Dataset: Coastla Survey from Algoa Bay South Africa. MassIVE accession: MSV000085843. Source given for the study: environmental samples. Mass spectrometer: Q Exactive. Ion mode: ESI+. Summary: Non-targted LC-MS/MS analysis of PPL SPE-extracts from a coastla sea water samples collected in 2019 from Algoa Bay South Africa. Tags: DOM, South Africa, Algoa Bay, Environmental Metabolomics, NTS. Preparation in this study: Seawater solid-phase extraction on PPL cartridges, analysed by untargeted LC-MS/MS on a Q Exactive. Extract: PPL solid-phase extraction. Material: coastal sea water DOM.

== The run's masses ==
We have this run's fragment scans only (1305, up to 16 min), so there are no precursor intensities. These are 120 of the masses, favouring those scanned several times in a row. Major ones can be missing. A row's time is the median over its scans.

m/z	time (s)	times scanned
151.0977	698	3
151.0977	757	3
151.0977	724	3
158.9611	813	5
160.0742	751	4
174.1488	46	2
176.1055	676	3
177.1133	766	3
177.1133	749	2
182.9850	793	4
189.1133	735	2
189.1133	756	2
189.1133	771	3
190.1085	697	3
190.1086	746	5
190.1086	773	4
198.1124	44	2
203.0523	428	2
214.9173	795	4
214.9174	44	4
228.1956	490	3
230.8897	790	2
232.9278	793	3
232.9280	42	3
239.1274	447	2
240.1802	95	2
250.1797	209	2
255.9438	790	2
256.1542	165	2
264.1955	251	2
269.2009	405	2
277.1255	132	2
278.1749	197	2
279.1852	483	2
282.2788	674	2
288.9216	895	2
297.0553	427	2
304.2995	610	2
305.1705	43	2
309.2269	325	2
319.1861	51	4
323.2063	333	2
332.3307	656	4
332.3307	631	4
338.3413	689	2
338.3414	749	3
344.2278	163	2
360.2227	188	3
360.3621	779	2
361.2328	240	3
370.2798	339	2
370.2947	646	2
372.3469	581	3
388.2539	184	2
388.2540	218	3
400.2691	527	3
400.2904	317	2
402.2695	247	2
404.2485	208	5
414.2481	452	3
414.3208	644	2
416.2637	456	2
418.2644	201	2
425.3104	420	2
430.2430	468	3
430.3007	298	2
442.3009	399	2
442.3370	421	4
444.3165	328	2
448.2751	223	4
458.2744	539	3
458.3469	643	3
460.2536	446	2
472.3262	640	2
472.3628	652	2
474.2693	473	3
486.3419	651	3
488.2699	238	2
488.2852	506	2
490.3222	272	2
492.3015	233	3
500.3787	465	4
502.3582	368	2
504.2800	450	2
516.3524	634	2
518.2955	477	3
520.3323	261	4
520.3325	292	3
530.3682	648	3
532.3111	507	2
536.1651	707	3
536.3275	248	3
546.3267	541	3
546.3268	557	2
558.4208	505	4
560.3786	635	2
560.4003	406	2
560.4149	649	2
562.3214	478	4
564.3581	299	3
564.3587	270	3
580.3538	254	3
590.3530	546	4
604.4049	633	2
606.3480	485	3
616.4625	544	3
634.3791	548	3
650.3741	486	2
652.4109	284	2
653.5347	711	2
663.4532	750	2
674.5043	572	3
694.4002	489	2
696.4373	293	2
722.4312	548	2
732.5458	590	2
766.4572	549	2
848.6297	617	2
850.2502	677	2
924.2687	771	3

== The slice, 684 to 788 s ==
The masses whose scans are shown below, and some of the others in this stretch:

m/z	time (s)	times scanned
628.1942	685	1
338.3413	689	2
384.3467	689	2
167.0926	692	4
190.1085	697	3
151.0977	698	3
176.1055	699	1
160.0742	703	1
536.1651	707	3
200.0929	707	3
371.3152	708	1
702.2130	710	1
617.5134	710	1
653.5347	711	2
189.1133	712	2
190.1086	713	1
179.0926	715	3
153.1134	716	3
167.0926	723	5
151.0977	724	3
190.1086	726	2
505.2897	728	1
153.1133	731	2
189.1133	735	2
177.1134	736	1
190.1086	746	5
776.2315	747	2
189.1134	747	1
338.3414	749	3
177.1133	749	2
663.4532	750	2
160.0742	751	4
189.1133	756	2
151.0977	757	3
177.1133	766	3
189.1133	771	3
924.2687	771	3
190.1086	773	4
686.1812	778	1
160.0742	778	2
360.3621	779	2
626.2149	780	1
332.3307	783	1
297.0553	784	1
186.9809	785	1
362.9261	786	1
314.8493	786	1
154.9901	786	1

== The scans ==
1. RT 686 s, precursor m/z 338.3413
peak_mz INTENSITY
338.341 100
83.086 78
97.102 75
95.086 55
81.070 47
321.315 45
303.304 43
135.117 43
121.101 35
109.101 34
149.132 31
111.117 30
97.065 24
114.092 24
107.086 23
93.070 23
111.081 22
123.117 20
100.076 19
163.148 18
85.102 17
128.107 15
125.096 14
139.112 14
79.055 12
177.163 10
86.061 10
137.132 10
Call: Composition C22H44NO+; not identified further. (p = 1.00). Class: Fatty Acyls.
Fragment ions:
79.055 = C6H7+
81.070 = C6H9+
83.086 = C6H11+
85.102 = C6H13+
86.061 = C4H8NO+
93.070 = C7H9+
95.086 = C7H11+
97.065 = C6H9O+
97.102 = C7H13+
100.076 = C5H10NO+
107.086 = C8H11+
109.101 = C8H13+
111.081 = C7H11O+
111.117 = C8H15+
114.092 = C6H12NO+
121.101 = C9H13+
123.117 = C9H15+
125.096 = C8H13O+
128.107 = C7H14NO+
135.117 = C10H15+
137.132 = C10H17+
139.112 = C9H15O+
149.132 = C11H17+
163.148 = C12H19+
177.163 = C13H21+
303.304 = C22H39+ loss of H2O + NH3
338.341 = precursor

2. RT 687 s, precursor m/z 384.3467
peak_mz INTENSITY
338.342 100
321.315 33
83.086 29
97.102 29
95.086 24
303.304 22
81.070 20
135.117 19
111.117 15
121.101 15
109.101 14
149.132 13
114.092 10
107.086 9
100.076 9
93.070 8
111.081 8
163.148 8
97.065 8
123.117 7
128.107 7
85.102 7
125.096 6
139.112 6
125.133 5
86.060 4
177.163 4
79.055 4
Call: Ion C23H46NO3+, likely [M+H]+ of C23H45NO3; structure open. (p = 0.98).
Structure candidates for C23H45NO3 [M+H]+, most likely first:
0.14 23-amino-23-oxotricosanoic acid, NC(=O)CCCCCCCCCCCCCCCCCCCCCC(=O)O
0.86 none of these
Fragment ions:
79.055 = C6H7+
81.070 = C6H9+
83.086 = C6H11+
85.102 = C6H13+
86.060 = C4H8NO+
93.070 = C7H9+
95.086 = C7H11+
97.065 = C6H9O+
97.102 = C7H13+
100.076 = C5H10NO+
107.086 = C8H11+
109.101 = C8H13+
111.081 = C7H11O+
111.117 = C8H15+
114.092 = C6H12NO+
121.101 = C9H13+
123.117 = C9H15+
125.096 = C8H13O+
125.133 = C9H17+
128.107 = C7H14NO+
135.117 = C10H15+
139.112 = C9H15O+
149.132 = C11H17+
163.148 = C12H19+
177.163 = C13H21+
321.315 = C22H41O+ loss of CH5NO2
338.342 = C22H44NO+ loss of CH2O2

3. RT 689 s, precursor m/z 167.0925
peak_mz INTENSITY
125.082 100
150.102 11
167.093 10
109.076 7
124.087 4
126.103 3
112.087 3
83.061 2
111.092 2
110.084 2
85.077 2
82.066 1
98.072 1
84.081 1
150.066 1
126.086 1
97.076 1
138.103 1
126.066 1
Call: Composition C7H11N4O+; not identified further. (p = 0.98). Class: Organonitrogen compounds.
Fragment ions:
109.076 = C6H9N2+ loss of CH2N2O
125.082 = C5H9N4+ loss of C2H2O
167.093 = precursor

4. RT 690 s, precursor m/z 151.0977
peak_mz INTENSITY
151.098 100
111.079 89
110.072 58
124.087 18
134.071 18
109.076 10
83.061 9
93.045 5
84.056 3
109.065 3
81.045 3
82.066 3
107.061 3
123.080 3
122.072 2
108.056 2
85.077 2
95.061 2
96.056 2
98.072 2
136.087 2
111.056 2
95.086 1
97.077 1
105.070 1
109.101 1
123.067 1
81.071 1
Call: Composition C7H11N4+; not identified further. (p = 0.99).
Fragment ions:
83.061 = C4H7N2+ loss of C3H4N2
93.045 = C5H5N2+ loss of C2H6N2
109.076 = C6H9N2+ loss of CH2N2
110.072 = C5H8N3+ loss of C2H3N
124.087 = C6H10N3+ loss of HCN
134.071 = C7H8N3+ loss of NH3
151.098 = precursor

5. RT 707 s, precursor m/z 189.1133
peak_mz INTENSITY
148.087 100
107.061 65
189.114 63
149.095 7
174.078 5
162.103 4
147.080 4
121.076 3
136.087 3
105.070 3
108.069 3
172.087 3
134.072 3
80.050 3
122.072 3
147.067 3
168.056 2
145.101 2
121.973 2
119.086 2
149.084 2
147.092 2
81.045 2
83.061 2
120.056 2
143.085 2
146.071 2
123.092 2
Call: Composition C10H13N4+; not identified further. (p = 0.99).
Fragment ions:
107.061 = C6H7N2+ loss of C4H6N2
148.087 = C8H10N3+ loss of C2H3N
189.114 = precursor

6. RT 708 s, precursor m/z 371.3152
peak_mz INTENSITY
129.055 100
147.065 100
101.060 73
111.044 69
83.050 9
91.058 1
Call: Level 3: C22H42O4 | [M+H]+ | Di(2-ethylhexyl) adipate or isomer | CCCCC(CC)COC(=O)CCCCC(=O)OCC(CC)CCCC.
Fragment ions:
83.050 = C5H7O+
101.060 = C5H9O2+
111.044 = C6H7O2+
129.055 = C6H9O3+
147.065 = C6H11O4+

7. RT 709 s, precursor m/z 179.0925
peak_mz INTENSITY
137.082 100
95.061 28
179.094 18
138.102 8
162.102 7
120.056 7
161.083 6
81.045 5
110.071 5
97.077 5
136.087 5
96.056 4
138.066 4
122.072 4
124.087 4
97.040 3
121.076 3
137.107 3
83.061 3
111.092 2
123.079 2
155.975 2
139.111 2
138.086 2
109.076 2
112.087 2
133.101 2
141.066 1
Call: Composition C8H11N4O+; not identified further. (p = 0.96).
Fragment ions:
81.045 = C4H5N2+ loss of C4H6N2O
95.061 = C5H7N2+ loss of C3H4N2O
96.056 = C4H6N3+ loss of C4H5NO
97.077 = C5H9N2+ loss of C3H2N2O
110.071 = C5H8N3+ loss of C3H3NO
120.056 = C6H6N3+ loss of C2H5NO
136.087 = C7H10N3+ loss of HNCO
137.082 = C6H9N4+ loss of C2H2O
138.066 = C6H8N3O+ loss of C2H3N
161.083 = C8H9N4+ loss of H2O
179.094 = precursor

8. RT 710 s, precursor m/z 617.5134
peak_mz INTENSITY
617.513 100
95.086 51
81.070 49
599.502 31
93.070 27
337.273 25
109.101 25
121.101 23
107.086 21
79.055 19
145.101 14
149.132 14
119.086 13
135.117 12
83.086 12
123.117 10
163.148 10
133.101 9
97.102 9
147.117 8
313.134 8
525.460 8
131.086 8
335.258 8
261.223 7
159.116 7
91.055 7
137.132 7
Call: Ion formula probably C39H69O5+. (p = 0.70).
Fragment ions:
79.055 = C6H7+
81.070 = C6H9+
83.086 = C6H11+
91.055 = C7H7+
93.070 = C7H9+
95.086 = C7H11+
97.102 = C7H13+
107.086 = C8H11+
109.101 = C8H13+
119.086 = C9H11+
121.101 = C9H13+
123.117 = C9H15+
131.086 = C10H11+
135.117 = C10H15+
137.132 = C10H17+
145.101 = C11H13+
147.117 = C11H15+
149.132 = C11H17+
163.148 = C12H19+
261.223 = C18H29O+
335.258 = C21H35O3+
617.513 = precursor

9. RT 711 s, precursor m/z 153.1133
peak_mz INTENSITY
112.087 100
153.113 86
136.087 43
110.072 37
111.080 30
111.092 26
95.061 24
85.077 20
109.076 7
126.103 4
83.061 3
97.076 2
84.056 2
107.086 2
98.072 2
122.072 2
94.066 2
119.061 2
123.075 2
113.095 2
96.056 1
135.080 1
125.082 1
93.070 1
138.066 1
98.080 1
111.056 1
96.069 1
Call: Composition C7H13N4+; not identified further. (p = 1.00).
Fragment ions:
85.077 = C4H9N2+ loss of C3H4N2
95.061 = C5H7N2+ loss of C2H6N2
109.076 = C6H9N2+ loss of CH4N2
110.072 = C5H8N3+ loss of C2H5N
111.092 = C6H11N2+ loss of CH2N2
112.087 = C5H10N3+ loss of C2H3N
126.103 = C6H12N3+ loss of HCN
136.087 = C7H10N3+ loss of NH3
153.113 = precursor

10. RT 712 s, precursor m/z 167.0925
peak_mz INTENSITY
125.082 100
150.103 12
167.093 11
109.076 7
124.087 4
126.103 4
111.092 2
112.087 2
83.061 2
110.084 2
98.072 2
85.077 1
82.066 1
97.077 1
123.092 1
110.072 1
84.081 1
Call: Ion C7H11N4O+, likely [M+H]+ of C7H10N4O; structure open. (p = 0.94). Class: Organonitrogen compounds.
Structure candidates for C7H10N4O [M+H]+, most likely first:
0.06 CC(=O)Nc1nc(C)nc(C)n1 (in silico)
0.05 CC(=O)Nc1nnc(C)c(C)n1 (in silico)
0.04 N-[6-(methylamino)pyrimidin-4-yl]acetamide, CNc1cc(NC(C)=O)ncn1
0.85 none of these
Fragment ions:
109.076 = C6H9N2+ loss of CH2N2O
125.082 = C5H9N4+ loss of C2H2O
167.093 = precursor

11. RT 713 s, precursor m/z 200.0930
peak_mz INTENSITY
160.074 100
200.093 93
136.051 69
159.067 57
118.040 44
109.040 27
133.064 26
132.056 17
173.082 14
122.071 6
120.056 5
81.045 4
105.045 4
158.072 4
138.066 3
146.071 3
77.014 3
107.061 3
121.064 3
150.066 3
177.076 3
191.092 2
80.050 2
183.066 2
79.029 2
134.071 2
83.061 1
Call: Composition C10H10N5+; not identified further. (p = 0.93).
Fragment ions:
81.045 = C4H5N2+
118.040 = C6H4N3+ loss of C4H6N2
120.056 = C6H6N3+ loss of C4H4N2
122.071 = C6H8N3+ loss of C4H2N2
132.056 = C7H6N3+ loss of C3H4N2
133.064 = C7H7N3+•
159.067 = C8H7N4+ loss of C2H3N
160.074 = C8H8N4+•
173.082 = C9H9N4+ loss of HCN
200.093 = precursor

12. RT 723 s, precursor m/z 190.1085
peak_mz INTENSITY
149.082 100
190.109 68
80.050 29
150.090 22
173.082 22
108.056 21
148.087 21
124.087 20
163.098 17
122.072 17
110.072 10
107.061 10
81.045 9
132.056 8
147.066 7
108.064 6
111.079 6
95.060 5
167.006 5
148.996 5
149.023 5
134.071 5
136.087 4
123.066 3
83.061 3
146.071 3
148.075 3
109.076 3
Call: Composition C9H12N5+; not identified further. (p = 0.99).
Fragment ions:
80.050 = C5H6N+
81.045 = C4H5N2+
95.060 = C5H7N2+ loss of C4H5N3
107.061 = C6H7N2+ loss of C3H5N3
108.056 = C5H6N3+ loss of C4H6N2
110.072 = C5H8N3+ loss of C4H4N2
122.072 = C6H8N3+ loss of C3H4N2
124.087 = C6H10N3+ loss of C3H2N2
132.056 = C7H6N3+ loss of C2H6N2
134.071 = C7H8N3+ loss of C2H4N2
136.087 = C7H10N3+ loss of C2H2N2
147.066 = C7H7N4+ loss of C2H5N
148.087 = C8H10N3+ loss of CH2N2
149.082 = C7H9N4+ loss of C2H3N
150.090 = C7H10N4+•
163.098 = C8H11N4+ loss of HCN
173.082 = C9H9N4+ loss of NH3
190.109 = precursor

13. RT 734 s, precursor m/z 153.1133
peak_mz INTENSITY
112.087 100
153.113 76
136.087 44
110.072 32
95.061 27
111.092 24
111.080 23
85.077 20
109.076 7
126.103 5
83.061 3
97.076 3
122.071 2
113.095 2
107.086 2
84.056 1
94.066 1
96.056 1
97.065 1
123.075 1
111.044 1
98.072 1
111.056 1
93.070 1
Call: Composition C7H13N4+; not identified further. (p = 1.00).
Fragment ions:
85.077 = C4H9N2+ loss of C3H4N2
95.061 = C5H7N2+ loss of C2H6N2
109.076 = C6H9N2+ loss of CH4N2
110.072 = C5H8N3+ loss of C2H5N
111.092 = C6H11N2+ loss of CH2N2
112.087 = C5H10N3+ loss of C2H3N
126.103 = C6H12N3+ loss of HCN
136.087 = C7H10N3+ loss of NH3
153.113 = precursor

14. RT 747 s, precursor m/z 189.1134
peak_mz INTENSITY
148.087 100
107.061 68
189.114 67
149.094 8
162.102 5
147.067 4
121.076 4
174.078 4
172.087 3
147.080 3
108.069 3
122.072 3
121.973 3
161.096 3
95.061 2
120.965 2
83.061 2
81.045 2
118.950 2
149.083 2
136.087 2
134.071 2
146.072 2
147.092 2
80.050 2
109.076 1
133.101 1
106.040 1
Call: Composition C10H13N4+; not identified further. (p = 0.99).
Fragment ions:
107.061 = C6H7N2+ loss of C4H6N2
148.087 = C8H10N3+ loss of C2H3N
162.102 = C9H12N3+ loss of HCN
189.114 = precursor

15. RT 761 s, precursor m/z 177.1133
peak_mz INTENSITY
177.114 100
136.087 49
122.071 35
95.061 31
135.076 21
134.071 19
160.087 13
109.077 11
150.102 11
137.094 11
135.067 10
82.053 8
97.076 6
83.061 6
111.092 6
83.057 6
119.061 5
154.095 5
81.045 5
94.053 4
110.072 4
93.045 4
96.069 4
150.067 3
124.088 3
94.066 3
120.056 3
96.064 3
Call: Composition C9H13N4+; not identified further. (p = 1.00).
Fragment ions:
81.045 = C4H5N2+ loss of C5H8N2
83.061 = C4H7N2+ loss of C5H6N2
93.045 = C5H5N2+ loss of C4H8N2
94.066 = C6H8N+ loss of C3H5N3
95.061 = C5H7N2+ loss of C4H6N2
97.076 = C5H9N2+ loss of C4H4N2
109.077 = C6H9N2+ loss of C3H4N2
110.072 = C5H8N3+ loss of C4H5N
111.092 = C6H11N2+ loss of C3H2N2
119.061 = C7H7N2+ loss of C2H6N2
120.056 = C6H6N3+ loss of C3H7N
122.071 = C6H8N3+ loss of C3H5N
124.088 = C6H10N3+ loss of C3H3N
134.071 = C7H8N3+ loss of C2H5N
135.067 = C6H7N4+ loss of C3H6
136.087 = C7H10N3+ loss of C2H3N
137.094 = C7H11N3+•
150.102 = C8H12N3+ loss of HCN
160.087 = C9H10N3+ loss of NH3
177.114 = precursor

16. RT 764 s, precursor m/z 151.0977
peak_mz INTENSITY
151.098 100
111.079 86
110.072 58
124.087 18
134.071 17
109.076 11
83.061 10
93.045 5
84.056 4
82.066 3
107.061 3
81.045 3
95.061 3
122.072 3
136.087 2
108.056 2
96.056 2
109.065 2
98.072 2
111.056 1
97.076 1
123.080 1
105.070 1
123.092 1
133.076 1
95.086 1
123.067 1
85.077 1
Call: Composition C7H11N4+; not identified further. (p = 0.99).
Fragment ions:
83.061 = C4H7N2+ loss of C3H4N2
84.056 = C3H6N3+ loss of C4H5N
93.045 = C5H5N2+ loss of C2H6N2
109.076 = C6H9N2+ loss of CH2N2
110.072 = C5H8N3+ loss of C2H3N
124.087 = C6H10N3+ loss of HCN
134.071 = C7H8N3+ loss of NH3
151.098 = precursor

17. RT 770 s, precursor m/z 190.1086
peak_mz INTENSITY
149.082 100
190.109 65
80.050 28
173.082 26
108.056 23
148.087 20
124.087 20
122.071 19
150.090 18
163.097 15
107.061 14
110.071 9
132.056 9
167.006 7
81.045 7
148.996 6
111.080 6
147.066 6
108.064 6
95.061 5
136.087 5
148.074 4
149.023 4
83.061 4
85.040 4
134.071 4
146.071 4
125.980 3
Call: Composition C9H12N5+; not identified further. (p = 0.99).
Fragment ions:
80.050 = C5H6N+
81.045 = C4H5N2+
95.061 = C5H7N2+ loss of C4H5N3
107.061 = C6H7N2+ loss of C3H5N3
108.056 = C5H6N3+ loss of C4H6N2
110.071 = C5H8N3+ loss of C4H4N2
122.071 = C6H8N3+ loss of C3H4N2
124.087 = C6H10N3+ loss of C3H2N2
132.056 = C7H6N3+ loss of C2H6N2
136.087 = C7H10N3+ loss of C2H2N2
147.066 = C7H7N4+ loss of C2H5N
148.087 = C8H10N3+ loss of CH2N2
149.082 = C7H9N4+ loss of C2H3N
150.090 = C7H10N4+•
163.097 = C8H11N4+ loss of HCN
173.082 = C9H9N4+ loss of NH3
190.109 = precursor

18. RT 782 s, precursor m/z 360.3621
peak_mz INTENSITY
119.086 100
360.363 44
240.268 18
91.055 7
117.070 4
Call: [M]+ of C25H46N; a weak lead is (4-ethylphenyl)methyl-dimethyl-tetradecylazanium, CCCCCCCCCCCCCC[N+](C)(C)Cc1ccc(CC)cc1 or something close to it. (p = 0.52). Class: Benzene and substituted derivatives.
Structure candidates for C25H46N [M]+, most likely first:
0.37 (4-ethylphenyl)methyl-dimethyl-tetradecylazanium, CCCCCCCCCCCCCC[N+](C)(C)Cc1ccc(CC)cc1
0.63 none of these
Fragment ions:
91.055 = C7H7+
117.070 = C9H9+
119.086 = C9H11+
240.268 = C16H34N+
360.363 = precursor

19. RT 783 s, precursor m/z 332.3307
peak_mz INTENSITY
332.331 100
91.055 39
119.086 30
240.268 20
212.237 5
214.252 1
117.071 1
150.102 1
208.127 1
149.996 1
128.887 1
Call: Ion formula probably C23H42N+. (p = 0.79).
Fragment ions:
91.055 = C7H7+
119.086 = C9H11+
212.237 = C14H30N+
240.268 = C16H34N+ loss of C7H8
332.331 = precursor

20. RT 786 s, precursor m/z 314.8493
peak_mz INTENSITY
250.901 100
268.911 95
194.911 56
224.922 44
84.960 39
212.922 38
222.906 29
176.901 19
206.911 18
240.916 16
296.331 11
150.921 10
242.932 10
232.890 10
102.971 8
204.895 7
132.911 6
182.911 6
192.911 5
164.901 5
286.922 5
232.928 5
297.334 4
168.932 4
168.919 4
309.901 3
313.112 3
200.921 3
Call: Likely inorganic or metal-containing ion. (p = 0.80)

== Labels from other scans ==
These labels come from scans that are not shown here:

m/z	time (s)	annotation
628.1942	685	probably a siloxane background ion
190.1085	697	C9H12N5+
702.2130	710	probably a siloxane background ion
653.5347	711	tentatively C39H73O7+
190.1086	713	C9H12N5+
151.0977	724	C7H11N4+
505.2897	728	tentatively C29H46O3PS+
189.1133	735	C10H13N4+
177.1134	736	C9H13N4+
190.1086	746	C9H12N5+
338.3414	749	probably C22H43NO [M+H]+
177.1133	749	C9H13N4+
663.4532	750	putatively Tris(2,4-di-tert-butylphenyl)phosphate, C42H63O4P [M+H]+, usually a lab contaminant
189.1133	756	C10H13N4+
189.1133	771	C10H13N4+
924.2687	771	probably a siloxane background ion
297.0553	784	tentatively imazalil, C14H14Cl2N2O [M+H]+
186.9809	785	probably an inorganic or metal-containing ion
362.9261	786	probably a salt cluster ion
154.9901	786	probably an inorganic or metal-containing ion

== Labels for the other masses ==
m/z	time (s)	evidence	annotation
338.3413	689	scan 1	C22H44NO+
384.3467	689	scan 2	probably C23H45NO3 [M+H]+
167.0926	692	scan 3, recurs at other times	C7H11N4O+ (perhaps background, or a peak's tail)
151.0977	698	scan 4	C7H11N4+
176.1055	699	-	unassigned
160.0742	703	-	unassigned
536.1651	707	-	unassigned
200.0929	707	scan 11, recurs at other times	C10H10N5+ (perhaps background, or a peak's tail)
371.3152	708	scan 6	tentatively Di(2-ethylhexyl) adipate or an isomer, C22H42O4 [M+H]+, usually a lab contaminant
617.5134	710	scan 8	tentatively C39H69O5+
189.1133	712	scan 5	C10H13N4+
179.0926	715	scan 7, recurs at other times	C8H11N4O+ (perhaps background, or a peak's tail)
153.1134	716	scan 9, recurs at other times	C7H13N4+ (perhaps background, or a peak's tail)
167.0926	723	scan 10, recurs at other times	probably C7H10N4O [M+H]+ (perhaps background, or a peak's tail)
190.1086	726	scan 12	C9H12N5+
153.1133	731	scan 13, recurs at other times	C7H13N4+ (perhaps background, or a peak's tail)
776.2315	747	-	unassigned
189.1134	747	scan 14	C10H13N4+
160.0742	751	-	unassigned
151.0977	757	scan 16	C7H11N4+
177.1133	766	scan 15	C9H13N4+
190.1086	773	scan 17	C9H12N5+
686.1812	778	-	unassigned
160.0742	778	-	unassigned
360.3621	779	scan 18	tentatively (4-ethylphenyl)methyl-dimethyl-tetradecylazanium or an isomer, C25H46N [M]+, usually a lab contaminant
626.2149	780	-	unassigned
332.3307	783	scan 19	tentatively C23H42N+
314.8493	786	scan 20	probably an inorganic or metal-containing ion